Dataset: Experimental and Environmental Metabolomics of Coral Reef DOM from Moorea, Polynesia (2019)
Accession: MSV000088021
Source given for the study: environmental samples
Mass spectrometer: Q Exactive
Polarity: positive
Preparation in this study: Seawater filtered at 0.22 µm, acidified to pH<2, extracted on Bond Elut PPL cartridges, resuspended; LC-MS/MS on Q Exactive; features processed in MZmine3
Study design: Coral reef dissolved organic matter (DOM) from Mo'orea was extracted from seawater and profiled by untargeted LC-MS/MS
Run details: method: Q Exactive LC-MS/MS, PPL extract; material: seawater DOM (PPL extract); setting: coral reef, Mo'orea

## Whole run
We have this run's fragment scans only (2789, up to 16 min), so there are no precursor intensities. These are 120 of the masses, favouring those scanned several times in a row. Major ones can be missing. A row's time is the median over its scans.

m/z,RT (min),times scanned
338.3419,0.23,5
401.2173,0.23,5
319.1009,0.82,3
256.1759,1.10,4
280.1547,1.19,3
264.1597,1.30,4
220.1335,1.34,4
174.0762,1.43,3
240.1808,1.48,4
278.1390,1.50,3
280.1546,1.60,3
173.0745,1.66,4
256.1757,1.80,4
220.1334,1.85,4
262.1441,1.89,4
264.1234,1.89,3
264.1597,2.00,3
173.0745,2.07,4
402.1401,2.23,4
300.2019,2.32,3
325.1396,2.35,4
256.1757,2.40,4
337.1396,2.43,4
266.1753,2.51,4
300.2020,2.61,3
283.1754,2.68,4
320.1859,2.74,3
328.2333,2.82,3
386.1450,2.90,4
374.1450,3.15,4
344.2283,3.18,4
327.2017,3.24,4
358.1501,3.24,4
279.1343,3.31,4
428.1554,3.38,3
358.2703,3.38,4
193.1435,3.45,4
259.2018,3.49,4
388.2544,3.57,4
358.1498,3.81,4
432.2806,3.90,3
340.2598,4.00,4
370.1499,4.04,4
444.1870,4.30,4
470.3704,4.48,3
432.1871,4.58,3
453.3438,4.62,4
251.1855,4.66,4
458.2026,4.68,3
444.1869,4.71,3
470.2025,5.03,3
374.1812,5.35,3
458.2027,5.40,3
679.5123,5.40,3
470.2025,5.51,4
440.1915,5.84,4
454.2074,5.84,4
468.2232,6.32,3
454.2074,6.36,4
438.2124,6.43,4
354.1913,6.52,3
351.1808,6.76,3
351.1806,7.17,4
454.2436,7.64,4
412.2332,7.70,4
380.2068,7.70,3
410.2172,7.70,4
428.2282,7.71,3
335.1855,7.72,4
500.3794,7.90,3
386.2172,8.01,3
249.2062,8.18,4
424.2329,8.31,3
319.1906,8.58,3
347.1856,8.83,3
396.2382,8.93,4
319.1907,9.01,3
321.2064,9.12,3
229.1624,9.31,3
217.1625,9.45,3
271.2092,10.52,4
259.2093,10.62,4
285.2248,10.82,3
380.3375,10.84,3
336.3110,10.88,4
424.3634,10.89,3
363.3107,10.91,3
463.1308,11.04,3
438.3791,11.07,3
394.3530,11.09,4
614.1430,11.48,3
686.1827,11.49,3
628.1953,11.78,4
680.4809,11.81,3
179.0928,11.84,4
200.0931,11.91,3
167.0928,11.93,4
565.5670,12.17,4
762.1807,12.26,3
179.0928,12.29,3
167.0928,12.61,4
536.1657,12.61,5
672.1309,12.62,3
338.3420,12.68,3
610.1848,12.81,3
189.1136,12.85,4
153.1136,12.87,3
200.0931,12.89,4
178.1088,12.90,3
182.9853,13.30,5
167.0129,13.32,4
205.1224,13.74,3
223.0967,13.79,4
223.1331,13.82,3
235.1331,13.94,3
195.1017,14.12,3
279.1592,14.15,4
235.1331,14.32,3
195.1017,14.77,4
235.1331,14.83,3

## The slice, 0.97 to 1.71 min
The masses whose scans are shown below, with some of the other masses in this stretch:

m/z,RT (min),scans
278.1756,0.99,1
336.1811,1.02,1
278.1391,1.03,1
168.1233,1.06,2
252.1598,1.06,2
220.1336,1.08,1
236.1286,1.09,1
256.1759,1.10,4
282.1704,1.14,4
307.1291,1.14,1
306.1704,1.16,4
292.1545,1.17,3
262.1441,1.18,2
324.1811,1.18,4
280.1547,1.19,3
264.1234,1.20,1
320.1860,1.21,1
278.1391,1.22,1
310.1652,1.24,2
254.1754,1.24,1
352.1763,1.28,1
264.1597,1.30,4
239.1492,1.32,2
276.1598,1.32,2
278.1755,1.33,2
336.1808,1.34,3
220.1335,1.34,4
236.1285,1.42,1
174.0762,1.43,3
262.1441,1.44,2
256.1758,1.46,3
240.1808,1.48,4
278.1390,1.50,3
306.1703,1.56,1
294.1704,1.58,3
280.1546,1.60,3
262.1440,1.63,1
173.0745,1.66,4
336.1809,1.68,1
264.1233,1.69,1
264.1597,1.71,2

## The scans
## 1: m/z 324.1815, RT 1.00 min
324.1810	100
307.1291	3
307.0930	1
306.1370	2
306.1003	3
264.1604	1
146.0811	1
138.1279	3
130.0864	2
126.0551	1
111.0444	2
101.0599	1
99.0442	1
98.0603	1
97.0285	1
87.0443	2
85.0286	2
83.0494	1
Tentative composition C17H26NO5+. A better scan would help confirm this.
Peaks:
- 324.1810 C17H26NO5+ (precursor)
- 264.1604 C15H22NO3+
- 111.0444 C6H7O2+
- 101.0599 C5H9O2+
- 99.0442 C5H7O2+
- 97.0285 C5H5O2+
- 87.0443 C4H7O2+
- 85.0286 C4H5O2+
- 83.0494 C5H7O+

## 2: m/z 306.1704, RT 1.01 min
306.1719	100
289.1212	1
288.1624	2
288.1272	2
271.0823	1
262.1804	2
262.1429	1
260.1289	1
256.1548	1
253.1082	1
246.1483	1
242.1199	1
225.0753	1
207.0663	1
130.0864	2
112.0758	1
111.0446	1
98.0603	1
Likely formula C17H23NO4 ([M+H]+, ion C17H24NO4+). A better scan would help confirm this.
Peaks:
- 306.1719 C17H24NO4+ (precursor)
- 262.1804 C16H24NO2+
- 260.1289 C15H18NO3+
- 256.1548 C13H22NO4+
- 246.1483 C15H20NO2+
- 207.0663 C11H11O4+
- 130.0864 C6H12NO2+
- 112.0758 C6H10NO+
- 111.0446 C6H7O2+
- 98.0603 C5H8NO+

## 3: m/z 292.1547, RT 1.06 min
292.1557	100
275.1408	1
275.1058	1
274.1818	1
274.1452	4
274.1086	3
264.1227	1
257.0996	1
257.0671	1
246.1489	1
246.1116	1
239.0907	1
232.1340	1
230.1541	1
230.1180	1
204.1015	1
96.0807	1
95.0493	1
Composition C16H22NO4+; not identified further.
Peaks:
- 292.1557 C16H22NO4+ (precursor)
- 264.1227 C14H18NO4+
- 246.1489 C15H20NO2+
- 232.1340 C14H18NO2+
- 230.1541 C15H20NO+
- 230.1180 C14H16NO2+
- 204.1015 C12H14NO2+
- 96.0807 C6H10N+
- 95.0493 C6H7O+

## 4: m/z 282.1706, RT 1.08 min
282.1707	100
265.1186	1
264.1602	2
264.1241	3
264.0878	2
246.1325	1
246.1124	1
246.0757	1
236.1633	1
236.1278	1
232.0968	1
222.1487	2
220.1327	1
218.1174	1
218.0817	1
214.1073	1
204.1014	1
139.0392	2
Likely formula C15H23NO4 ([M+H]+, ion C15H24NO4+).

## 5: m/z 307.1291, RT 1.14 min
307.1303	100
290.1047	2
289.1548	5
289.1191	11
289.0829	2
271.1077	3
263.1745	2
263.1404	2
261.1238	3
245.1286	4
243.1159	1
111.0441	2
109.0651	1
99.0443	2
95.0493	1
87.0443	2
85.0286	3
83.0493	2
Composition C15H19N2O5+; not identified further.
Peaks:
- 307.1303 C15H19N2O5+ (precursor)
- 289.1191 C15H17N2O4+
- 271.1077 C15H15N2O3+
- 261.1238 C14H17N2O3+
- 245.1286 C14H17N2O2+
- 111.0441 C6H7O2+
- 109.0651 C7H9O+
- 99.0443 C5H7O2+
- 95.0493 C6H7O+
- 87.0443 C4H7O2+
- 85.0286 C4H5O2+
- 83.0493 C5H7O+

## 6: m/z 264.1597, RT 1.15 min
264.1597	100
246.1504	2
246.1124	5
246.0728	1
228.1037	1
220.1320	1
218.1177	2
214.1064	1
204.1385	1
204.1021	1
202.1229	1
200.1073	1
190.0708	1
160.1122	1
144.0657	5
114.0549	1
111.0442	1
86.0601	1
Tentative composition C15H22NO3+.
Peaks:
- 264.1597 C15H22NO3+ (precursor)
- 218.1177 C13H16NO2+
- 204.1385 C13H18NO+
- 204.1021 C12H14NO2+
- 202.1229 C13H16NO+
- 200.1073 C13H14NO+
- 160.1122 C11H14N+
- 144.0657 C6H10NO3+
- 114.0549 C5H8NO2+
- 111.0442 C6H7O2+
- 86.0601 C4H8NO+

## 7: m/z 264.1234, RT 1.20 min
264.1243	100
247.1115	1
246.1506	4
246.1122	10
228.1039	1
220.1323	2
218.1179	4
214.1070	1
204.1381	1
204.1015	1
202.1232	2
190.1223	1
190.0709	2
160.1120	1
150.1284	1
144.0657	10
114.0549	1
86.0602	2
Composition C14H18NO4+; not identified further.
Peaks:
- 264.1243 C14H18NO4+ (precursor)
- 246.1122 C14H16NO3+
- 218.1179 C13H16NO2+
- 214.1070 C10H16NO4+
- 204.1015 C12H14NO2+
- 202.1232 C13H16NO+
- 190.1223 C12H16NO+
- 160.1120 C11H14N+
- 150.1284 C10H16N+
- 144.0657 C6H10NO3+
- 114.0549 C5H8NO2+
- 86.0602 C4H8NO+

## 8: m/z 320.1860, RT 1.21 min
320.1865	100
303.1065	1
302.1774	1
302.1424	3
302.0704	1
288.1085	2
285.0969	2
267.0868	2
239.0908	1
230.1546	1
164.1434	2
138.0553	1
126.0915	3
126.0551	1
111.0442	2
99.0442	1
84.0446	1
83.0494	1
Likely formula C18H25NO4 ([M+H]+, ion C18H26NO4+). A better scan would help confirm this.
Peaks:
- 320.1865 C18H26NO4+ (precursor)
- 230.1546 C15H20NO+
- 164.1434 C11H18N+
- 138.0553 C7H8NO2+
- 126.0915 C7H12NO+
- 126.0551 C6H8NO2+
- 111.0442 C6H7O2+
- 99.0442 C5H7O2+
- 84.0446 C4H6NO+
- 83.0494 C5H7O+

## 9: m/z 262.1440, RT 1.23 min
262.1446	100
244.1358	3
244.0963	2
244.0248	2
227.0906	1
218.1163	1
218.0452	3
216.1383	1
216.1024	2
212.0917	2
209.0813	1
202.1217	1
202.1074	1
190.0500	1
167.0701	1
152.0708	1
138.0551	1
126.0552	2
Tentative composition C15H20NO3+. A better scan would help confirm this.

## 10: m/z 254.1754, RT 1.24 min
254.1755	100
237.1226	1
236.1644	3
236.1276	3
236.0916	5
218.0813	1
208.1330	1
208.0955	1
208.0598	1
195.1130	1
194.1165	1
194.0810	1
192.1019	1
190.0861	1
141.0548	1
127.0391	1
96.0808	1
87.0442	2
Tentative composition C14H24NO3+. A better scan would help confirm this.

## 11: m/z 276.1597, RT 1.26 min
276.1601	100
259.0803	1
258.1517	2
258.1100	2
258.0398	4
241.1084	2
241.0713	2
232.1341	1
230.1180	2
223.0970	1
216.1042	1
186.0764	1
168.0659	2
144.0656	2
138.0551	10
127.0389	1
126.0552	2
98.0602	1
Tentative composition C16H22NO3+.
Peaks:
- 276.1601 C16H22NO3+ (precursor)
- 232.1341 C14H18NO2+
- 230.1180 C14H16NO2+
- 168.0659 C8H10NO3+
- 144.0656 C6H10NO3+
- 138.0551 C7H8NO2+
- 127.0389 C6H7O3+
- 126.0552 C6H8NO2+
- 98.0602 C5H8NO+

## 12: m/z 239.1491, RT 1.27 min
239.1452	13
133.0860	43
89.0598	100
Composition C10H23O6+; not identified further.
Peaks:
- 133.0860 C6H13O3+
- 89.0598 C4H9O2+

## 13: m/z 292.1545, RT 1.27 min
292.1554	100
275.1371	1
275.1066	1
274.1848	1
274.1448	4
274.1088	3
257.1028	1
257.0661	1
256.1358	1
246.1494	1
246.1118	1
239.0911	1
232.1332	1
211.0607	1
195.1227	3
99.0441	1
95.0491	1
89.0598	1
Composition C16H22NO4+; not identified further.
Structure candidates for C16H21NO4 [M+H]+, most likely first:
- 4-cyano-4-(3,4-dimethoxyphenyl)-5-methylhexanoic acid, COc1ccc(C(C#N)(CCC(=O)O)C(C)C)cc1OC: 17%
- other: 83%
Peaks:
- 292.1554 C16H22NO4+ (precursor)
- 274.1448 C16H20NO3+
- 246.1494 C15H20NO2+
- 246.1118 C14H16NO3+
- 232.1332 C14H18NO2+
- 99.0441 C5H7O2+
- 95.0491 C6H7O+

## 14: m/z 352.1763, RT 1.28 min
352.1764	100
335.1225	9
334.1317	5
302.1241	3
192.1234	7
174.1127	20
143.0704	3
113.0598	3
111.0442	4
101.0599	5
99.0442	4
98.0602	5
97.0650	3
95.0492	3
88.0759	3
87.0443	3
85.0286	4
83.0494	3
Small ions: 174.1127 C8H16NO3+, 143.0704 C7H11O3+, 113.0598 C6H9O2+, 111.0442 C6H7O2+, 101.0599 C5H9O2+, 99.0442 C5H7O2+, 98.0602 C5H8NO+, 97.0650 C6H9O+, 95.0492 C6H7O+, 88.0759 C4H10NO+, 87.0443 C4H7O2+, 85.0286 C4H5O2+, 83.0494 C5H7O+. No confident formula. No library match.

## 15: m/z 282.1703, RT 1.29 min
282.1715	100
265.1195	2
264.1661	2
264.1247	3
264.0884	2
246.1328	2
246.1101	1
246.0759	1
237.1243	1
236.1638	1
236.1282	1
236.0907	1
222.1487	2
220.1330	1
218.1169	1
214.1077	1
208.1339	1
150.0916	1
Likely formula C15H23NO4 ([M+H]+, ion C15H24NO4+).

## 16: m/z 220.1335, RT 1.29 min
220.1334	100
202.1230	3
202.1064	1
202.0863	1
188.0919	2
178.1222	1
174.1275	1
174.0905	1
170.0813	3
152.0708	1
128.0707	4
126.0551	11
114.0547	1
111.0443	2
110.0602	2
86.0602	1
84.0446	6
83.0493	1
Composition C13H18NO2+; not identified further.
Peaks:
- 220.1334 C13H18NO2+ (precursor)
- 202.1230 C13H16NO+
- 178.1222 C11H16NO+
- 174.1275 C12H16N+
- 152.0708 C8H10NO2+
- 128.0707 C6H10NO2+
- 126.0551 C6H8NO2+
- 114.0547 C5H8NO2+
- 111.0443 C6H7O2+
- 110.0602 C6H8NO+
- 86.0602 C4H8NO+
- 84.0446 C4H6NO+
- 83.0493 C5H7O+

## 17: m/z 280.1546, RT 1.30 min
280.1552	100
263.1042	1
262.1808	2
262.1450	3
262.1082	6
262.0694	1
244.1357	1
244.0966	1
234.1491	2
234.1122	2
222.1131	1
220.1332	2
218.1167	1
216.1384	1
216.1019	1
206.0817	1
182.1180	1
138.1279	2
Composition C15H22NO4+; not identified further.
Peaks:
- 280.1552 C15H22NO4+ (precursor)
- 262.1450 C15H20NO3+
- 234.1491 C14H20NO2+
- 234.1122 C13H16NO3+
- 222.1131 C12H16NO3+
- 220.1332 C13H18NO2+
- 216.1384 C14H18NO+
- 216.1019 C13H14NO2+
- 206.0817 C11H12NO3+
- 182.1180 C10H16NO2+
- 138.1279 C9H16N+

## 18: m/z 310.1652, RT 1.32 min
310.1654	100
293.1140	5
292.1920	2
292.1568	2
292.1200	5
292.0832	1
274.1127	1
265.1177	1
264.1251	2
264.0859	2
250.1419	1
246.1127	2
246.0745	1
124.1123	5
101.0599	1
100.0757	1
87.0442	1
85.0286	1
Composition C16H24NO5+; not identified further. This ion alone may not settle the call.
Peaks:
- 310.1654 C16H24NO5+ (precursor)
- 246.1127 C14H16NO3+
- 124.1123 C8H14N+
- 101.0599 C5H9O2+
- 100.0757 C5H10NO+
- 87.0442 C4H7O2+
- 85.0286 C4H5O2+

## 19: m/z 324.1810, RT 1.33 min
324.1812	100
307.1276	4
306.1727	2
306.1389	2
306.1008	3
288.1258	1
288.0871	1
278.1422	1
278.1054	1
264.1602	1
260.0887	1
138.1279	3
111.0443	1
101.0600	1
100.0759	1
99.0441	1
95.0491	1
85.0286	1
Tentative composition C17H26NO5+. A better scan would help confirm this.

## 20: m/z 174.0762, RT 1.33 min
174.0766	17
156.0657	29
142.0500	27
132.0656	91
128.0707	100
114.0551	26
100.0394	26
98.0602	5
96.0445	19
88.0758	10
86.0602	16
Likely formula C7H11NO4 ([M+H]+, ion C7H12NO4+).
Peaks:
- 174.0766 C7H12NO4+ (precursor)
- 156.0657 C7H10NO3+
- 142.0500 C6H8NO3+
- 132.0656 C5H10NO3+
- 128.0707 C6H10NO2+
- 114.0551 C5H8NO2+
- 100.0394 C4H6NO2+
- 98.0602 C5H8NO+
- 96.0445 C5H6NO+
- 88.0758 C4H10NO+
- 86.0602 C4H8NO+

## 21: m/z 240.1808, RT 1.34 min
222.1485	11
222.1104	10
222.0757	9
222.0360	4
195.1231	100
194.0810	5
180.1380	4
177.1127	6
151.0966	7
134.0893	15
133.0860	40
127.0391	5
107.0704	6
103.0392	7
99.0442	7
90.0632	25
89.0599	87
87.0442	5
Likely formula C10H22O5 ([M+NH4]+, ion C10H26NO5+).
Structure candidates for C10H22O5 [M+NH4]+, most likely first:
- 3,6,9,12-Tetraoxatetradecan-1-ol, CCOCCOCCOCCOCCO: 43%
- other: 57%
Peaks:
- 195.1231 C8H19O5+
- 177.1127 C8H17O4+
- 151.0966 C6H15O4+
- 107.0704 C4H11O3+
- 103.0392 C4H7O3+
- 99.0442 C5H7O2+
- 89.0599 C4H9O2+
- 87.0442 C4H7O2+

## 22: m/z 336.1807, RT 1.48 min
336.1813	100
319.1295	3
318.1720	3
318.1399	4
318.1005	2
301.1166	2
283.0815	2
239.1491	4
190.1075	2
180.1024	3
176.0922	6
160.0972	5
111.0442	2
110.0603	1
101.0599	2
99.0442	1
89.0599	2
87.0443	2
Tentative composition C18H26NO5+. A better scan would help confirm this.
Peaks:
- 336.1813 C18H26NO5+ (precursor)
- 190.1075 C8H16NO4+
- 180.1024 C10H14NO2+
- 176.0922 C7H14NO4+
- 160.0972 C7H14NO3+
- 111.0442 C6H7O2+
- 110.0603 C6H8NO+
- 101.0599 C5H9O2+
- 99.0442 C5H7O2+
- 87.0443 C4H7O2+

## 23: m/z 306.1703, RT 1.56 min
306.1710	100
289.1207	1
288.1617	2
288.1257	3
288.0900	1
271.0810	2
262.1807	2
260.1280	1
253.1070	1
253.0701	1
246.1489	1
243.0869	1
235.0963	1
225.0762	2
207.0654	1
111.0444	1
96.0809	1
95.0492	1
Tentative composition C17H24NO4+.
Peaks:
- 306.1710 C17H24NO4+ (precursor)
- 262.1807 C16H24NO2+
- 260.1280 C15H18NO3+
- 246.1489 C15H20NO2+
- 235.0963 C13H15O4+
- 207.0654 C11H11O4+
- 111.0444 C6H7O2+
- 96.0809 C6H10N+
- 95.0492 C6H7O+

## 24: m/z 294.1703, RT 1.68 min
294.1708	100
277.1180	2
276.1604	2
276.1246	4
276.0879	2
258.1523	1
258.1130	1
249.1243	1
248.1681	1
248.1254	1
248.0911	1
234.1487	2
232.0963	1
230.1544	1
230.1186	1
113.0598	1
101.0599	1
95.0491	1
Tentative composition C16H24NO4+.
Peaks:
- 294.1708 C16H24NO4+ (precursor)
- 276.1604 C16H22NO3+
- 234.1487 C14H20NO2+
- 232.0963 C13H14NO3+
- 230.1544 C15H20NO+
- 230.1186 C14H16NO2+
- 113.0598 C6H9O2+
- 101.0599 C5H9O2+
- 95.0491 C6H7O+

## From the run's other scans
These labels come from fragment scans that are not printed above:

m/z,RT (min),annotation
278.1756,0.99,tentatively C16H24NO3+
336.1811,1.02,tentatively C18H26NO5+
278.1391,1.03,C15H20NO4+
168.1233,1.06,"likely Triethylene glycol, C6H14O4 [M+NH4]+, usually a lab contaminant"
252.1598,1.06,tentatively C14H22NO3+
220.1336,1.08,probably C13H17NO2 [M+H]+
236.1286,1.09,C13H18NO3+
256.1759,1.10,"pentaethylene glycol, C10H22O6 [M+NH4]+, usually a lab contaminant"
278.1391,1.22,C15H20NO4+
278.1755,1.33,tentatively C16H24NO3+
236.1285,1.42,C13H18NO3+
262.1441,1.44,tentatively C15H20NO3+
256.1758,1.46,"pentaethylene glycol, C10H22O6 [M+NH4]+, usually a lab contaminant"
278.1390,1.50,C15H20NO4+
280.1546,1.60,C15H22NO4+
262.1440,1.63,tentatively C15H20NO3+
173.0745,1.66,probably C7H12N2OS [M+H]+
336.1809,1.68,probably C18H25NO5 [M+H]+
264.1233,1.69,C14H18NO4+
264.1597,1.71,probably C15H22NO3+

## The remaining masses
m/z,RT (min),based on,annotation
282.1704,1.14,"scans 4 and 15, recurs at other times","probably C15H23NO4 [M+H]+ (perhaps background, or a peak's tail)"
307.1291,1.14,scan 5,C15H19N2O5+
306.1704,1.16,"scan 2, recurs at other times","probably C17H23NO4 [M+H]+ (perhaps background, or a peak's tail)"
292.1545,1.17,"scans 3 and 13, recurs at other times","C16H22NO4+ (perhaps background, or a peak's tail)"
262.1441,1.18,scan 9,tentatively C15H20NO3+
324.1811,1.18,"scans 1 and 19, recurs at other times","tentatively C17H26NO5+ (perhaps background, or a peak's tail)"
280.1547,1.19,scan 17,C15H22NO4+
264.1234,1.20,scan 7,C14H18NO4+
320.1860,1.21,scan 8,probably C18H25NO4 [M+H]+
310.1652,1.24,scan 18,probably C16H24NO5+
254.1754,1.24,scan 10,tentatively C14H24NO3+
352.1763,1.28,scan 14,unknown
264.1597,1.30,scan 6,tentatively C15H22NO3+
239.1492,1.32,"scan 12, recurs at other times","C10H23O6+ (perhaps background, or a peak's tail)"
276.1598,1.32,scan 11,tentatively C16H22NO3+
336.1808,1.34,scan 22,tentatively C18H26NO5+
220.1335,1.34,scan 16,C13H18NO2+
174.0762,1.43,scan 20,probably C7H11NO4 [M+H]+
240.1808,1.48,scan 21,probably C10H22O5 [M+NH4]+
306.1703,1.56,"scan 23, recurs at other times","tentatively C17H24NO4+ (perhaps background, or a peak's tail)"
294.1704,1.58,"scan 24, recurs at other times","tentatively C16H24NO4+ (perhaps background, or a peak's tail)"